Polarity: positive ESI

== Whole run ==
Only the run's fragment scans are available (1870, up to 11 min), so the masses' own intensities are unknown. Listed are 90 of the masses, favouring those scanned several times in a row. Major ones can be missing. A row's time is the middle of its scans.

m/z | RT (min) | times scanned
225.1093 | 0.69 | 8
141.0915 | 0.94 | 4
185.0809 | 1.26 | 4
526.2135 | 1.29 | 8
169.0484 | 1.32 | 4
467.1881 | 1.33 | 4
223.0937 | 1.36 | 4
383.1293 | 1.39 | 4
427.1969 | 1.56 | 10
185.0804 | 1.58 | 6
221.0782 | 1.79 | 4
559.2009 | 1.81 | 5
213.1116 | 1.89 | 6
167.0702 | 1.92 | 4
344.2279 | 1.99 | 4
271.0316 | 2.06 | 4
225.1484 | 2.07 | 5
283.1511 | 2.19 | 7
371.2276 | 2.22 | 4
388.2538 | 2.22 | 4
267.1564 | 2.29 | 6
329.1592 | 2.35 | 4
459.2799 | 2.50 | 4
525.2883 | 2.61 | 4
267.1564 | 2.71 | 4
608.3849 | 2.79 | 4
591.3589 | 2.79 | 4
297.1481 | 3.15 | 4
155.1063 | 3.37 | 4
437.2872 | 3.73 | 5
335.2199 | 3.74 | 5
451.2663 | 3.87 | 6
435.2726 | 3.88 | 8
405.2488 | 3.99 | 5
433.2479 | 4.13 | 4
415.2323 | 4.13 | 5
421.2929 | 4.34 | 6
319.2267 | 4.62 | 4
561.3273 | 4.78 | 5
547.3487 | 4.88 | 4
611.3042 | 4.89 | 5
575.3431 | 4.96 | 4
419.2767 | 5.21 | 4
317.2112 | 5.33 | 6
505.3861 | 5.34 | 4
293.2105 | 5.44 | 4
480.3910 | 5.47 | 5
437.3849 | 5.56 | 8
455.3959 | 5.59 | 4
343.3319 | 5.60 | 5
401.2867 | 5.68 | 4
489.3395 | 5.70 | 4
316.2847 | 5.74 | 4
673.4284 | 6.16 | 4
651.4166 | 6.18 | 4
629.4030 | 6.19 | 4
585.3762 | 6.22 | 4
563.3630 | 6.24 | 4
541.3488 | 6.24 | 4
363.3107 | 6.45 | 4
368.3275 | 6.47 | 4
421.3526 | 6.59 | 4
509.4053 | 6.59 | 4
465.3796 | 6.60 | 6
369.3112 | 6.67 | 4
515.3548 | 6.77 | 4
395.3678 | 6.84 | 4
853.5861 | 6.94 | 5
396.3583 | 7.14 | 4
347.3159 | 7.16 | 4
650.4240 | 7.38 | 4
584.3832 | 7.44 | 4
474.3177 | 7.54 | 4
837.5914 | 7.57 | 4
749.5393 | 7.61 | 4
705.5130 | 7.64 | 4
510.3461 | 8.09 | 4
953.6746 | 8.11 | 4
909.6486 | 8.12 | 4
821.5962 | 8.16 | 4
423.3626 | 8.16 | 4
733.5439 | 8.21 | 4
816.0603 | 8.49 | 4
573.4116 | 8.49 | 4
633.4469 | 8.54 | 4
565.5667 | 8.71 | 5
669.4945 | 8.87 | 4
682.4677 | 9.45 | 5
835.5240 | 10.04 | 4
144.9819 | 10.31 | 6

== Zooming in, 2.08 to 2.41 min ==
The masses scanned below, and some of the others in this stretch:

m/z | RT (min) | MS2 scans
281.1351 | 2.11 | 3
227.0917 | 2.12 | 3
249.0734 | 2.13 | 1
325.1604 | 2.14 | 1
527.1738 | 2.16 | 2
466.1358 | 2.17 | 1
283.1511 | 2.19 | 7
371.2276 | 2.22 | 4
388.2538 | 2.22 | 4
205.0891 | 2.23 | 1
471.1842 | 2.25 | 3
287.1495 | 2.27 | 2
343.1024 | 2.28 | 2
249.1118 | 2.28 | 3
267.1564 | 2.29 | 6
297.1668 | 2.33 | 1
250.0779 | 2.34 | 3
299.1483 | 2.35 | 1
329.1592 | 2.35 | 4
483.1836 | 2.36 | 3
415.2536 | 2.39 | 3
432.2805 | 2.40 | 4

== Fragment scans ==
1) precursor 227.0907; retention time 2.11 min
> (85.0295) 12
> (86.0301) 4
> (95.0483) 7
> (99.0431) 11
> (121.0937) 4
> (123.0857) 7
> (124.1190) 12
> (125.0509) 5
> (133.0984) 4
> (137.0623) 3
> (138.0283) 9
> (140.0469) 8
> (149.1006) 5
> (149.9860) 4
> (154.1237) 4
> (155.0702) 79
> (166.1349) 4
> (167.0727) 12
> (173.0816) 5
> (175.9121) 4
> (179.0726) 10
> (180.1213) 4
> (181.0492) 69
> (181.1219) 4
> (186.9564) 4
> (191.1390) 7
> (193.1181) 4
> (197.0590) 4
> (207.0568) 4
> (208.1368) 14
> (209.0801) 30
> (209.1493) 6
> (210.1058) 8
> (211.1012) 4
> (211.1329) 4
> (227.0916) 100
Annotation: Ion C11H15O5+, likely [M+H]+ of C11H14O5; structure open. (p = 0.82).
Possible structures for C11H14O5 [M+H]+ (probability): COc1cc(C(=O)CCO)cc(OC)c1O: 0.33; not listed: 0.67
Fragment ions: 227.0916: C11H15O5+ precursor; 209.0801: C11H13O4+ (loss of H2O); 181.0492: C9H9O4+ (loss of C2H6O); 155.0702: C8H11O3+ (loss of C3H4O2); 140.0469: C7H8O3+•; 99.0431: C5H7O2+; 95.0483: C6H7O+

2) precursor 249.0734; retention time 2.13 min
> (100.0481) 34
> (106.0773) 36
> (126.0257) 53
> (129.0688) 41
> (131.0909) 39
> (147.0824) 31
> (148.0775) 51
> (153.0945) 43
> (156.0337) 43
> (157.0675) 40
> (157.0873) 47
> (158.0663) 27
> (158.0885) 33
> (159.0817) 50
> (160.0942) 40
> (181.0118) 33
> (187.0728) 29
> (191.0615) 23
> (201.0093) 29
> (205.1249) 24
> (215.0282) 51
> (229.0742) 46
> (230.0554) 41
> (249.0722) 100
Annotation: Comes out with scan 1, and the two masses fit one molecule, C11H14O5, as [M+H]+ there and [M+Na]+ here. The ion is then C11H14NaO5+.

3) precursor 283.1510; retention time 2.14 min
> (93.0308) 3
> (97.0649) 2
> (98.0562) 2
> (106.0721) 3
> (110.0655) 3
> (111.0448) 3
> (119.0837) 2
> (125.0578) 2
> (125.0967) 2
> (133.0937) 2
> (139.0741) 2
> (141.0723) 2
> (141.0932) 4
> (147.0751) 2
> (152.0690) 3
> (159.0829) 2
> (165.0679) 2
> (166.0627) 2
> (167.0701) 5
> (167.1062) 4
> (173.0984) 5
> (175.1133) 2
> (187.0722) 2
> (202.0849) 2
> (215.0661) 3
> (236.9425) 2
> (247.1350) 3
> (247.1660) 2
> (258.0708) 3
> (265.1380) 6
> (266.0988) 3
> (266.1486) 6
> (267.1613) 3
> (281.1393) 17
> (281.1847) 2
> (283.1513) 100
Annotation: Ion formula probably C13H24NaO5+. This scan alone may not settle the call.

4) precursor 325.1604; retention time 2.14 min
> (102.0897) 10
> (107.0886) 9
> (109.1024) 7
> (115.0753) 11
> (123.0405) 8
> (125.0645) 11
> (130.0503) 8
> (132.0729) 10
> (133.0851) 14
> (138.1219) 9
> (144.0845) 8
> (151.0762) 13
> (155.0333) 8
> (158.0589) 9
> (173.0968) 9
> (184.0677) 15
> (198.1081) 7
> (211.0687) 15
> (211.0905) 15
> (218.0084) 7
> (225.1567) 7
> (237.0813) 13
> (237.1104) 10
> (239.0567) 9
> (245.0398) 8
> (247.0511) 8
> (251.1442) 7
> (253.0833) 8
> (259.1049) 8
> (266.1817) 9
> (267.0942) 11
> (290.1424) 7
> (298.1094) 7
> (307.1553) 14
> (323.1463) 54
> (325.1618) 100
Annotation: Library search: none. Formula: undetermined. By mass alone: 130.0503 C5H8NO3+, 115.0753 C6H11O2+.

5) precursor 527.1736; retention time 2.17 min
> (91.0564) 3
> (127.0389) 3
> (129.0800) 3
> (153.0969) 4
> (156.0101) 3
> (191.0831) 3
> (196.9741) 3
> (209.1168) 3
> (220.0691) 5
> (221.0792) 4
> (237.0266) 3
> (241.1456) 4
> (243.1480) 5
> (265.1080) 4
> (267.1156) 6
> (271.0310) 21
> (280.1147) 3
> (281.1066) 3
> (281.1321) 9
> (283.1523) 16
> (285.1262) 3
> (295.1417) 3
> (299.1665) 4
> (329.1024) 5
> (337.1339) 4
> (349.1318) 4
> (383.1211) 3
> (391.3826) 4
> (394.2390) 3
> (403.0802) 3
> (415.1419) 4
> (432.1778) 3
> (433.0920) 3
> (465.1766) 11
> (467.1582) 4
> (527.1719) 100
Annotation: Ion formula probably C22H32NaO13+. This scan alone may not settle the call.

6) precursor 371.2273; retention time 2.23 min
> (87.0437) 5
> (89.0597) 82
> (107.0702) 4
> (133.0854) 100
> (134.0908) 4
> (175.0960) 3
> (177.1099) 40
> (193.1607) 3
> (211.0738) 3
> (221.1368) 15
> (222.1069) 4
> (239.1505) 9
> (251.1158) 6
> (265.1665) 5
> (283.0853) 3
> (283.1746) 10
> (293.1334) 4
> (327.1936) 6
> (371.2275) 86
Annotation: Ion formula C16H35O9+; adduct and structure open. This scan alone may not settle the call. (p = 0.97).
Fragment ions: 371.2275: C16H35O9+ precursor; 283.1746: C12H27O7+ (loss of C4H8O2); 133.0854: C6H13O3+; 89.0597: C4H9O2+; 87.0437: C4H7O2+

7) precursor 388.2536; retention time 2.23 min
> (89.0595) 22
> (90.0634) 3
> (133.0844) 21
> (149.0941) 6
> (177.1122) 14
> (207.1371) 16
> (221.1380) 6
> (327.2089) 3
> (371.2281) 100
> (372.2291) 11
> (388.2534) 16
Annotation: [M+NH4]+ of C16H34O9, probably Octaethylene glycol, OCCOCCOCCOCCOCCOCCOCCOCCO. (p = 0.83). Class: Organooxygen compounds.
Possible structures for C16H34O9 [M+NH4]+ (probability): Octaethylene glycol, OCCOCCOCCOCCOCCOCCOCCOCCO: 0.83; not listed: 0.17
Fragment ions: 388.2534: C16H38NO9+ precursor; 371.2281: C16H35O9+ (loss of NH3); 207.1371: C13H19O2+; 177.1122: C8H17O4+ (*CCOCCOCCOCCO); 89.0595: C4H9O2+ (*CCOCCO)

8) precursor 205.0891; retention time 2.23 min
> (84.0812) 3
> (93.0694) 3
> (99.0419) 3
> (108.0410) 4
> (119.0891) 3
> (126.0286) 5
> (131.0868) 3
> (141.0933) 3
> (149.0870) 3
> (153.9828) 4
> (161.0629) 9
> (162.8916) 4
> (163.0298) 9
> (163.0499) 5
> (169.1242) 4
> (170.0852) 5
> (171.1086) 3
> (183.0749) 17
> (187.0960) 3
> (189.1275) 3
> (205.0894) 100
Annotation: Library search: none. Formula: undetermined. Losses from the precursor: C3H2O3 to 119.0891.

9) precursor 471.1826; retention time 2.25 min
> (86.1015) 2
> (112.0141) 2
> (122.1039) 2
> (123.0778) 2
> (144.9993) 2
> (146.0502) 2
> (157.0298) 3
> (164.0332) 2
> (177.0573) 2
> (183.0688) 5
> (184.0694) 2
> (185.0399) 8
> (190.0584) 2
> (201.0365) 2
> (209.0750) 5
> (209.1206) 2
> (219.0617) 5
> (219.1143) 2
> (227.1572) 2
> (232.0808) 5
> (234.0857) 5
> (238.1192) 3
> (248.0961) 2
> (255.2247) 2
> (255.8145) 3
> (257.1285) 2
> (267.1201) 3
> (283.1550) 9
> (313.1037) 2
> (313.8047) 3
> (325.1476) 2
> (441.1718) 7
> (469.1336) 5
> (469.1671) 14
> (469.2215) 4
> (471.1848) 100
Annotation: Ion formula probably C20H32NaO11+. This ion alone may not settle the call.

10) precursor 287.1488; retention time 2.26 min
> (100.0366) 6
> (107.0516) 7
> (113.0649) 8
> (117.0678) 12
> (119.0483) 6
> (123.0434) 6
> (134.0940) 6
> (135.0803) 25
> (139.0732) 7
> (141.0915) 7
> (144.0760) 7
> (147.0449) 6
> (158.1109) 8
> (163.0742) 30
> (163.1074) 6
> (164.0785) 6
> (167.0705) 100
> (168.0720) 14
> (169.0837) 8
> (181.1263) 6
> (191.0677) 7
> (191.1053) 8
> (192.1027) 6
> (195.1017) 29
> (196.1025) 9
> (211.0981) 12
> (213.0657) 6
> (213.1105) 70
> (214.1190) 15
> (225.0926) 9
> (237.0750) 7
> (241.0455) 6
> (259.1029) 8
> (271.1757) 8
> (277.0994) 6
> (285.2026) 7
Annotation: Ion formula probably C14H23O6+. (p = 0.61).
Fragment ions: 195.1017: C11H15O3+ (loss of C3H8O3); 167.0705: C9H11O3+; 141.0915: C8H13O2+; 135.0803: C9H11O+; 123.0434: C7H7O2+; 119.0483: C8H7O+

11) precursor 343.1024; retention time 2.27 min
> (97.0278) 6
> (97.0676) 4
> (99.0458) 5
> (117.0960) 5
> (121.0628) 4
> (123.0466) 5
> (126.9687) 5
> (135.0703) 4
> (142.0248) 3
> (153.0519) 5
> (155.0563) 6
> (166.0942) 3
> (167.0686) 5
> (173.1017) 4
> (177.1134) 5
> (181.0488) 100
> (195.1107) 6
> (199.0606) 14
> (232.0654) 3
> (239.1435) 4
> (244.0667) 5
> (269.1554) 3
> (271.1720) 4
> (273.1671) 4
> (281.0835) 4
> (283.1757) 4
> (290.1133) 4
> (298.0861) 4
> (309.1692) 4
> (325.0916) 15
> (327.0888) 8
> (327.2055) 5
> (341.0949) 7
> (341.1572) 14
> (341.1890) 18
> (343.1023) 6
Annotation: Ion C15H19O9+, likely [M+H]+ of C15H18O9; structure open. (p = 0.72).
Fragment ions: 343.1023: C15H19O9+ precursor; 325.0916: C15H17O8+ (loss of H2O); 199.0606: C9H11O5+; 181.0488: C9H9O4+; 97.0278: C5H5O2+

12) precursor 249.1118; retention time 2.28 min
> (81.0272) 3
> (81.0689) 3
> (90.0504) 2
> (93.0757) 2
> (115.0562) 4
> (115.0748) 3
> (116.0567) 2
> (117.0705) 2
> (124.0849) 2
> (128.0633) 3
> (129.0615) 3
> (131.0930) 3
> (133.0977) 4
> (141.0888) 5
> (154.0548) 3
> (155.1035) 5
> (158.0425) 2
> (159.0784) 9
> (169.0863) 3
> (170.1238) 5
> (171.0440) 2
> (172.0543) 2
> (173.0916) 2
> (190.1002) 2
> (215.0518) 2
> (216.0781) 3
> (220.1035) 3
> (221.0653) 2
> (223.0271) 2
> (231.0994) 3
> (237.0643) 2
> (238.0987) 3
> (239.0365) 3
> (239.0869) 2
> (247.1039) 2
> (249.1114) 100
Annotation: Ion formula C14H17O4+; adduct and structure open. This scan alone may not settle the call.

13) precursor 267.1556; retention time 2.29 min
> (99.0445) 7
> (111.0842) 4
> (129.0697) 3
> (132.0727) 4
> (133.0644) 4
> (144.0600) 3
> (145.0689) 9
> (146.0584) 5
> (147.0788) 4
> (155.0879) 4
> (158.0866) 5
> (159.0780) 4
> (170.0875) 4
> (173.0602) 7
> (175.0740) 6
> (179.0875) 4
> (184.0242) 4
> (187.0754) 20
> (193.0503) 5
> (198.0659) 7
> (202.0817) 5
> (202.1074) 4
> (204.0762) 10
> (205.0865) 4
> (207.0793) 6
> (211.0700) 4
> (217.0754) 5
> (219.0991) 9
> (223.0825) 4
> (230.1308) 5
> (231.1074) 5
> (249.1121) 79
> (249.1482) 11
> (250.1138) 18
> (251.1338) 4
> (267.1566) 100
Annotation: Ion formula probably C13H24NaO4+. This scan alone may not settle the call.

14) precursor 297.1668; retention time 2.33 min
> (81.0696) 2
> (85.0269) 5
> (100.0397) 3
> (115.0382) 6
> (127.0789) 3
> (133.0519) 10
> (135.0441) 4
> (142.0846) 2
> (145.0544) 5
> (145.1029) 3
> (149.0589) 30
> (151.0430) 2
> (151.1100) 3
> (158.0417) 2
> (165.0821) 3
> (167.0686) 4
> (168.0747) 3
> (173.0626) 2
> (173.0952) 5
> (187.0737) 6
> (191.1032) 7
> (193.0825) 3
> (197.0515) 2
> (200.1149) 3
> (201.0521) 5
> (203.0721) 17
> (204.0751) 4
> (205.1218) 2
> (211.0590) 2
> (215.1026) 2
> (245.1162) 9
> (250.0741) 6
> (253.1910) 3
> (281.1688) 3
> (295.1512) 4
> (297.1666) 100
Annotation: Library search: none. Formula: undetermined. By mass alone: 115.0382 C5H7O3+, 81.0696 C6H9+.

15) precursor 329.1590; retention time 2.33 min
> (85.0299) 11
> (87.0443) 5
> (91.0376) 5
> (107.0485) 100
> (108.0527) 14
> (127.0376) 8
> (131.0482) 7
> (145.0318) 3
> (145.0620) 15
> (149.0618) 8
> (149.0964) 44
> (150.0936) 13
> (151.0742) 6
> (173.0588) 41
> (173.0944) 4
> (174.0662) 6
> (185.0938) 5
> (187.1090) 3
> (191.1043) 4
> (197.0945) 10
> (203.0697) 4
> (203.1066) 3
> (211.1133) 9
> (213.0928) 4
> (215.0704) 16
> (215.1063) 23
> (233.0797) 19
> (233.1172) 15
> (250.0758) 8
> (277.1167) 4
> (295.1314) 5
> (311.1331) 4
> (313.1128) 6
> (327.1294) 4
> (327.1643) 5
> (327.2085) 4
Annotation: Ion C16H25O7+, likely [M+H]+ of C16H24O7; structure open. (p = 0.97).
Possible structures for C16H24O7 [M+H]+ (probability): Rhododendrin, CC(CCc1ccc(O)cc1)OC1OC(CO)C(O)C(O)C1O: 0.47; CC(O)CCc1ccc(OC2OC(CO)C(O)C(O)C2O)cc1: 0.10; not listed: 0.43
Fragment ions: 233.1172: C14H17O3+; 233.0797: C13H13O4+; 215.1063: C14H15O2+; 215.0704: C13H11O3+; 173.0588: C11H9O2+; 151.0742: C9H11O2+; 149.0964: C10H13O+; 131.0482: C9H7O+; 107.0485: C7H7O+; 87.0443: C4H7O2+

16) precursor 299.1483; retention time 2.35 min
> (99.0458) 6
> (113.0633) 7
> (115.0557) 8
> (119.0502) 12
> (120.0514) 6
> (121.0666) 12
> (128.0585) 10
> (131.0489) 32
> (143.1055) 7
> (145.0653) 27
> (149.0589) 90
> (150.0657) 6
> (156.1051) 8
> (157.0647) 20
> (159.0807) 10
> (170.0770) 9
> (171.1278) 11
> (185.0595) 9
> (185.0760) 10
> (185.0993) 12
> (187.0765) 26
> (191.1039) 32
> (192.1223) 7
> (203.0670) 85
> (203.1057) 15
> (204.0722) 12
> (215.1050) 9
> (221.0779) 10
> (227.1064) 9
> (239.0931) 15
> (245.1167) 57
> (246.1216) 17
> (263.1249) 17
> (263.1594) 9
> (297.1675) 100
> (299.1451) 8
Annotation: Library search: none. Formula: undetermined. Losses from the precursor: 3 H2O to 245.1167.

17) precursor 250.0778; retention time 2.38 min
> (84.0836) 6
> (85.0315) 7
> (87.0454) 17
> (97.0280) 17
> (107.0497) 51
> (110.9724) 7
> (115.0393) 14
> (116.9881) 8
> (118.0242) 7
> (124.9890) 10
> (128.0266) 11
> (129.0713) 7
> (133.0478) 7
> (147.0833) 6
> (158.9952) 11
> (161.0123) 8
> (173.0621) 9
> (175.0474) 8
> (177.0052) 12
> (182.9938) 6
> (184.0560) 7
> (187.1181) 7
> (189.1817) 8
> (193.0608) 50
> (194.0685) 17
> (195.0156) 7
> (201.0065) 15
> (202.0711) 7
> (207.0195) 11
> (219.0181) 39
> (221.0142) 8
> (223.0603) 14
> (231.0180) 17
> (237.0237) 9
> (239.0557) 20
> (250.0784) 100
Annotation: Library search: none. Formula: undetermined.

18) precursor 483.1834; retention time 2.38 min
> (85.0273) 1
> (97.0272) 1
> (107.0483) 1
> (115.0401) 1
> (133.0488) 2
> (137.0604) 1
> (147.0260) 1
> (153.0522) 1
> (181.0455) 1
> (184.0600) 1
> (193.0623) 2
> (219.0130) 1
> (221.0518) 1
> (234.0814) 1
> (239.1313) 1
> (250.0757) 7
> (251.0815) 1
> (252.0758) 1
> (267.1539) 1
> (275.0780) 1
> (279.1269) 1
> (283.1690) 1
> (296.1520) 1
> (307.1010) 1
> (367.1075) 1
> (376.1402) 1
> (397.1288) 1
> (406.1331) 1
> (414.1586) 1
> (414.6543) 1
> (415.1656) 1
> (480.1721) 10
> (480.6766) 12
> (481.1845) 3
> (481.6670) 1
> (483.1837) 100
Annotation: Ion formula C21H32NaO11+; adduct and structure open. This ion alone may not settle the call.

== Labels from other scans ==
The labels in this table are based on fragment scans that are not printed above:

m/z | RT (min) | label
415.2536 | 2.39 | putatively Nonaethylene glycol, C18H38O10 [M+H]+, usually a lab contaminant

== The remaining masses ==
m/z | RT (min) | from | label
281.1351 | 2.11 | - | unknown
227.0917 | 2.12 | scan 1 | probably C11H14O5 [M+H]+
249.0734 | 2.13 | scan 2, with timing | probably [M+Na]+ of the molecule that gives 227.0917 (C11H14O5)
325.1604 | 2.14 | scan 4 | unknown
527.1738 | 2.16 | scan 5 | tentatively C22H32NaO13+
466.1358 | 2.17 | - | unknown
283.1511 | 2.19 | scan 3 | tentatively C13H24NaO5+
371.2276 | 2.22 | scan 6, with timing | probably [M+H]+ of the molecule that gives 388.2538 (likely Octaethylene glycol), usually a lab contaminant
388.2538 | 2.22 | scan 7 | likely Octaethylene glycol, C16H34O9 [M+NH4]+, usually a lab contaminant
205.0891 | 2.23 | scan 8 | unknown
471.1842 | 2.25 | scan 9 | tentatively C20H32NaO11+
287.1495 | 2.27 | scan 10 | tentatively C14H23O6+
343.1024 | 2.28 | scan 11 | probably C15H18O9 [M+H]+
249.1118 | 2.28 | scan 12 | probably C14H17O4+
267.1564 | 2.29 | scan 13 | tentatively C13H24NaO4+
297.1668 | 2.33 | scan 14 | unknown
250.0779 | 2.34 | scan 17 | unknown
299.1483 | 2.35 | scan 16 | unknown
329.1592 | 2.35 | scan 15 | probably C16H24O7 [M+H]+
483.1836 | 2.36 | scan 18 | probably C21H32NaO11+
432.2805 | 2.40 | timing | probably [M+NH4]+ of the molecule that gives 415.2536 (putatively Nonaethylene glycol), usually a lab contaminant

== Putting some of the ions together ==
- At 2.12 min, 2 masses probably come from one molecule, C11H14O5: 227.0917 [M+H]+ and 249.0734 [M+Na]+.
- At 2.22 min, 2 masses probably come from one molecule, likely Octaethylene glycol (C16H34O9), usually a lab contaminant: 388.2538 [M+NH4]+ and 371.2276 [M+H]+.
- At 2.39 min, 2 masses probably come from one molecule, putatively Nonaethylene glycol (C18H38O10), usually a lab contaminant: 415.2536 [M+H]+ and 432.2805 [M+NH4]+.